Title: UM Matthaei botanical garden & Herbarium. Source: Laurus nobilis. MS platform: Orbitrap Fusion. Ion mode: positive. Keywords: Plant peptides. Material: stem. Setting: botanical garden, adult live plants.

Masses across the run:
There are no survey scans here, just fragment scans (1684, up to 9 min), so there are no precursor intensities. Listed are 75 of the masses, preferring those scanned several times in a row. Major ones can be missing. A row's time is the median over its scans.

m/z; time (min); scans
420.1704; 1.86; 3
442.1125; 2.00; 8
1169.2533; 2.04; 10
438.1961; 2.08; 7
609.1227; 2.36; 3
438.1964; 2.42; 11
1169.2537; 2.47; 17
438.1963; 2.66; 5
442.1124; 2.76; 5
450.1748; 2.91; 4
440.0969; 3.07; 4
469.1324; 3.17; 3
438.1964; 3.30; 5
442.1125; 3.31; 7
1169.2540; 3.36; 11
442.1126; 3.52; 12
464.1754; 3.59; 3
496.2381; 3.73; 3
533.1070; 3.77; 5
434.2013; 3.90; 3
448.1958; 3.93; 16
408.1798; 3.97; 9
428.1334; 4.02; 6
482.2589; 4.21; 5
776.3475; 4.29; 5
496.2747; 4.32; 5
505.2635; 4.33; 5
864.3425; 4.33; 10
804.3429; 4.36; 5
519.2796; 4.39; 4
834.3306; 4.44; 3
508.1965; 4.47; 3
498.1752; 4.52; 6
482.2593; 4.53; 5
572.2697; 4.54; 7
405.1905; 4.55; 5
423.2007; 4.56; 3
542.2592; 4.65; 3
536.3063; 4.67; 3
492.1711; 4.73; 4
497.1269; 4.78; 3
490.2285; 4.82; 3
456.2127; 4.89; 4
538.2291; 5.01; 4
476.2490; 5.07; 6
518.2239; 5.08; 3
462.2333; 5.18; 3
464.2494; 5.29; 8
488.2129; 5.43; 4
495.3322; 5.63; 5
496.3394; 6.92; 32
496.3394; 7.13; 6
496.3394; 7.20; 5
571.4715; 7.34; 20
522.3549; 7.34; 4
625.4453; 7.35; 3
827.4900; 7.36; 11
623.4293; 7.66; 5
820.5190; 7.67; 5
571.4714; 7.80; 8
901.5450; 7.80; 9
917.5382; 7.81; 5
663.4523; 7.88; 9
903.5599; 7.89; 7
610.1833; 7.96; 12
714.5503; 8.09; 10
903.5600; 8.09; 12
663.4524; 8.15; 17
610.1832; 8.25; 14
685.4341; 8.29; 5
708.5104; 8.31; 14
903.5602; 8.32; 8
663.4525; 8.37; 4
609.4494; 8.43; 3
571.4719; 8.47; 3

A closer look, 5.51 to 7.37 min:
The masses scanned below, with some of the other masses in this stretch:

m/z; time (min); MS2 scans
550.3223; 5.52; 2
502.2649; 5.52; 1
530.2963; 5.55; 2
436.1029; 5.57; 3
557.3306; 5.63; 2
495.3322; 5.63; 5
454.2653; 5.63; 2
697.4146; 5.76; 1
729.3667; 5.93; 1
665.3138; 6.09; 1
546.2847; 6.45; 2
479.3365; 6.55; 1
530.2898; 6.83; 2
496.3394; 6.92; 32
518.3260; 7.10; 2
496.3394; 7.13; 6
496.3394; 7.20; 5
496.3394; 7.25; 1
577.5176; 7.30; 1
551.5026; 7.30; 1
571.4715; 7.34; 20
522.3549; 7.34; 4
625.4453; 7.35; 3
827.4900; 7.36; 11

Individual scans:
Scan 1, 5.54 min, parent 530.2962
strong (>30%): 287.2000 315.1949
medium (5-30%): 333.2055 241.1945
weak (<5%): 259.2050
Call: Ion C26H44NO10+, likely [M+NH4]+ of C26H40O10; structure open. (p = 0.99).
Annotated peaks: 241.1945 = C18H25+; 287.2000 = C19H27O2+; 333.2055 = C20H29O4+

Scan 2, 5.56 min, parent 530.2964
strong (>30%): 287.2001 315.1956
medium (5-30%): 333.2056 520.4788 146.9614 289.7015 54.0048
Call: Best ion formula, uncertain: C26H44NO10+. Another ion of the same compound would help confirm this. (p = 0.64).
Annotated peaks: 287.2001 = C19H27O2+; 333.2056 = C20H29O4+

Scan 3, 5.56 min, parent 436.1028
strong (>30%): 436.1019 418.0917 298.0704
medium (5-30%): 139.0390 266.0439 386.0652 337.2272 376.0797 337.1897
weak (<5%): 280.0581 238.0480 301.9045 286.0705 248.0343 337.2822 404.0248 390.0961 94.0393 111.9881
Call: Ion C23H18NO8+, likely [M+H]+ of C23H17NO8; structure open. (p = 0.85).
Annotated peaks: 139.0390 = C7H7O3+; 266.0439 = C15H8NO4+; 286.0705 = C15H12NO5+; 298.0704 = C16H12NO5+; 376.0797 = C21H14NO6+; 386.0652 = C22H12NO6+; 390.0961 = C22H16NO6+; 418.0917 = C23H16NO7+; 436.1019 = precursor

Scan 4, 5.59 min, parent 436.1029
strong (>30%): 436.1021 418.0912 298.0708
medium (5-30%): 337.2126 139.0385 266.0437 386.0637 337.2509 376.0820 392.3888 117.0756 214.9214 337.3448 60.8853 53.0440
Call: Ion C23H18NO8+, likely [M+H]+ of C23H17NO8; structure open. (p = 0.81).
Annotated peaks: 139.0385 = C7H7O3+; 266.0437 = C15H8NO4+; 298.0708 = C16H12NO5+; 376.0820 = C21H14NO6+; 386.0637 = C22H12NO6+; 418.0912 = C23H16NO7+; 436.1021 = precursor

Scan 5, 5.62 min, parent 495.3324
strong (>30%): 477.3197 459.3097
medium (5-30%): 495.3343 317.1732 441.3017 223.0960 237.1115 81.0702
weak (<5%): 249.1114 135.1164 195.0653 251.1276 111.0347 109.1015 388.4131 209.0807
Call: Best ion formula, uncertain: C28H47O7+. (p = 0.68).
Annotated peaks: 81.0702 = C6H9+; 135.1164 = C10H15+; 223.0960 = C12H15O4+; 237.1115 = C13H17O4+; 249.1114 = C14H17O4+; 441.3017 = C28H41O4+; 459.3097 = C28H43O5+; 477.3197 = C28H45O6+; 495.3343 = precursor

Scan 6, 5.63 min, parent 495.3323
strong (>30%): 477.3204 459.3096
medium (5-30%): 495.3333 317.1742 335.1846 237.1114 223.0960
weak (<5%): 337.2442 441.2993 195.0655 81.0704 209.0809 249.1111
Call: Best ion formula, uncertain: C28H47O7+. (p = 0.68).
Annotated peaks: 81.0704 = C6H9+; 195.0655 = C10H11O4+; 223.0960 = C12H15O4+; 237.1114 = C13H17O4+; 335.1846 = C19H27O5+; 441.2993 = C28H41O4+; 459.3096 = C28H43O5+; 477.3204 = C28H45O6+; 495.3333 = precursor

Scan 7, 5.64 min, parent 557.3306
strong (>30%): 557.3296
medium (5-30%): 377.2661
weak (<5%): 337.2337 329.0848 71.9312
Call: Ion formula C29H49O10+; adduct and structure open. This scan alone may not settle the call. (p = 0.96).
Annotated peaks: 329.0848 = C14H17O9+; 377.2661 = C23H37O4+; 557.3296 = precursor

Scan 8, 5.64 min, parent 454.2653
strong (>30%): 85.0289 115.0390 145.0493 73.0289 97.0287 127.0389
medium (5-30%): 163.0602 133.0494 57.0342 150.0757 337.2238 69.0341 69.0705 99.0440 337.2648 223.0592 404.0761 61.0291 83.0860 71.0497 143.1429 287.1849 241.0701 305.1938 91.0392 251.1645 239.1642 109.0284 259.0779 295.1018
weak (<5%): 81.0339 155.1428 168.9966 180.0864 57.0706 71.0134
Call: Ion C20H40NO10+, likely [M+NH4]+ of C20H36O10; structure open. (p = 0.99).
Annotated peaks: 57.0342 = C3H5O+; 57.0706 = C4H9+; 61.0291 = C2H5O2+; 69.0341 = C4H5O+; 69.0705 = C5H9+; 71.0134 = C3H3O2+; 71.0497 = C4H7O+; 73.0289 = C3H5O2+; 81.0339 = C5H5O+; 83.0860 = C6H11+; 85.0289 = C4H5O2+; 91.0392 = C3H7O3+; 97.0287 = C5H5O2+; 99.0440 = C5H7O2+; 109.0284 = C6H5O2+; 115.0390 = C5H7O3+; 127.0389 = C6H7O3+; 133.0494 = C5H9O4+; 143.1429 = C9H19O+; 145.0493 = C6H9O4+; 150.0757 = C5H12NO4+; 155.1428 = C10H19O+; 163.0602 = C6H11O5+; 180.0864 = C6H14NO5+; 223.0592 = C11H11O5+; 239.1642 = C14H23O3+; 241.0701 = C11H13O6+; 287.1849 = C15H27O5+; 295.1018 = C11H19O9+; 337.2238 = C16H33O7+

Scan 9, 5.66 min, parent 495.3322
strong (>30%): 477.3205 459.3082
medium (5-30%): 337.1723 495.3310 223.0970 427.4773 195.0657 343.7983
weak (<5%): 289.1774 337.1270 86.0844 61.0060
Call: Best ion formula, uncertain: C28H47O7+. (p = 0.53).
Annotated peaks: 195.0657 = C10H11O4+; 223.0970 = C12H15O4+; 459.3082 = C28H43O5+; 477.3205 = C28H45O6+; 495.3310 = precursor

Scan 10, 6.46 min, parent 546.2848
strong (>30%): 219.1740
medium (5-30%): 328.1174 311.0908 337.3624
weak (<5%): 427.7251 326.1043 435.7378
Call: Formula candidates: C33H40NO6+ 0.19.

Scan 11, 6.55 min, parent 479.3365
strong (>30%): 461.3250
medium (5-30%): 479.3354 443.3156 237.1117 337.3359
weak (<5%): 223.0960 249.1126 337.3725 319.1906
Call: Ion C28H47O6+, likely [M+H]+ of C28H46O6; structure open. (p = 0.87).
Annotated peaks: 223.0960 = C12H15O4+; 237.1117 = C13H17O4+; 249.1126 = C14H17O4+; 443.3156 = C28H43O4+; 461.3250 = C28H45O5+; 479.3354 = precursor

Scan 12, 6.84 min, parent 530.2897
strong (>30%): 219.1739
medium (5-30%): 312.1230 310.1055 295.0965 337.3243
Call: Formula candidates: C33H40NO5+ 0.36.

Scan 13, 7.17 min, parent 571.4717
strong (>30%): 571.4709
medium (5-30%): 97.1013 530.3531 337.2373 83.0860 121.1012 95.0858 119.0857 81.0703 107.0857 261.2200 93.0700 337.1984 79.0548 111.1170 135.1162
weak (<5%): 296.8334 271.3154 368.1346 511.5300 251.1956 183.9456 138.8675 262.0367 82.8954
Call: Best ion formula, uncertain: C35H64NaO4+. Another ion of the same compound would help confirm this. (p = 0.78).
Annotated peaks: 79.0548 = C6H7+; 81.0703 = C6H9+; 83.0860 = C6H11+; 93.0700 = C7H9+; 95.0858 = C7H11+; 97.1013 = C7H13+; 107.0857 = C8H11+; 111.1170 = C8H15+; 119.0857 = C9H11+; 121.1012 = C9H13+; 135.1162 = C10H15+; 337.2373 = C20H33O4+; 571.4709 = precursor

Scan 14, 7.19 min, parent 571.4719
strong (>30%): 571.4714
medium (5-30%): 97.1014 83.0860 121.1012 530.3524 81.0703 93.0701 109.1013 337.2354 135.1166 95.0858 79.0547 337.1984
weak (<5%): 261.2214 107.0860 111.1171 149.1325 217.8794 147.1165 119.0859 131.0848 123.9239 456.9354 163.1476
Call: Best ion formula, uncertain: C37H63O4+.
Annotated peaks: 79.0547 = C6H7+; 81.0703 = C6H9+; 83.0860 = C6H11+; 93.0701 = C7H9+; 95.0858 = C7H11+; 97.1014 = C7H13+; 107.0860 = C8H11+; 109.1013 = C8H13+; 111.1171 = C8H15+; 119.0859 = C9H11+; 121.1012 = C9H13+; 131.0848 = C10H11+; 135.1166 = C10H15+; 147.1165 = C11H15+; 149.1325 = C11H17+; 163.1476 = C12H19+; 261.2214 = C18H29O+; 337.2354 = C20H33O4+; 571.4714 = precursor

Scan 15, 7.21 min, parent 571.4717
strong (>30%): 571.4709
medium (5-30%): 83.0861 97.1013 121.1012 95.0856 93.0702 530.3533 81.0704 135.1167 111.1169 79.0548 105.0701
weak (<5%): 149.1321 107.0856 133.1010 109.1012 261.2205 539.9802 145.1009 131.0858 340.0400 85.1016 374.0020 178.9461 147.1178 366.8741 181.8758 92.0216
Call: Best ion formula, uncertain: C37H63O4+.
Annotated peaks: 79.0548 = C6H7+; 81.0704 = C6H9+; 83.0861 = C6H11+; 85.1016 = C6H13+; 93.0702 = C7H9+; 95.0856 = C7H11+; 97.1013 = C7H13+; 105.0701 = C8H9+; 107.0856 = C8H11+; 109.1012 = C8H13+; 111.1169 = C8H15+; 121.1012 = C9H13+; 131.0858 = C10H11+; 133.1010 = C10H13+; 135.1167 = C10H15+; 145.1009 = C11H13+; 147.1178 = C11H15+; 149.1321 = C11H17+; 261.2205 = C18H29O+; 571.4709 = precursor

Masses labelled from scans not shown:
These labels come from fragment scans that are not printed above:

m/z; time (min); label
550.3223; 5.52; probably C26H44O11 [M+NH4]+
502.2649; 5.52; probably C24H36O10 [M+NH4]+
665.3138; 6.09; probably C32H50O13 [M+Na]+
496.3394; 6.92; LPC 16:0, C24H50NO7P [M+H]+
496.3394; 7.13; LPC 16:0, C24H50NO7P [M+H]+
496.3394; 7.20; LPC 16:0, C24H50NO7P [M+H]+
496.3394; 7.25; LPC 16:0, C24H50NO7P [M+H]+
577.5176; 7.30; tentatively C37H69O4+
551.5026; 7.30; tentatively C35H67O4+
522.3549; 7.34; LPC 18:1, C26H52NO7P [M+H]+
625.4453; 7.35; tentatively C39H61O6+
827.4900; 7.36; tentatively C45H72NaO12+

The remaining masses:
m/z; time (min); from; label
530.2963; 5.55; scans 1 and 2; probably C26H40O10 [M+NH4]+
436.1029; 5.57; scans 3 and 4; probably C23H17NO8 [M+H]+
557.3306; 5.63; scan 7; probably C29H49O10+
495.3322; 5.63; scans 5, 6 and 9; tentatively C28H47O7+
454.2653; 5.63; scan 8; probably C20H36O10 [M+NH4]+
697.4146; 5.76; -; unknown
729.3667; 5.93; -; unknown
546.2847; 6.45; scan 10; unknown
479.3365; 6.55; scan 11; probably C28H46O6 [M+H]+
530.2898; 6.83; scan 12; unknown
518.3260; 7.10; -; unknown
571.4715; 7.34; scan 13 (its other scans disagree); tentatively C35H64NaO4+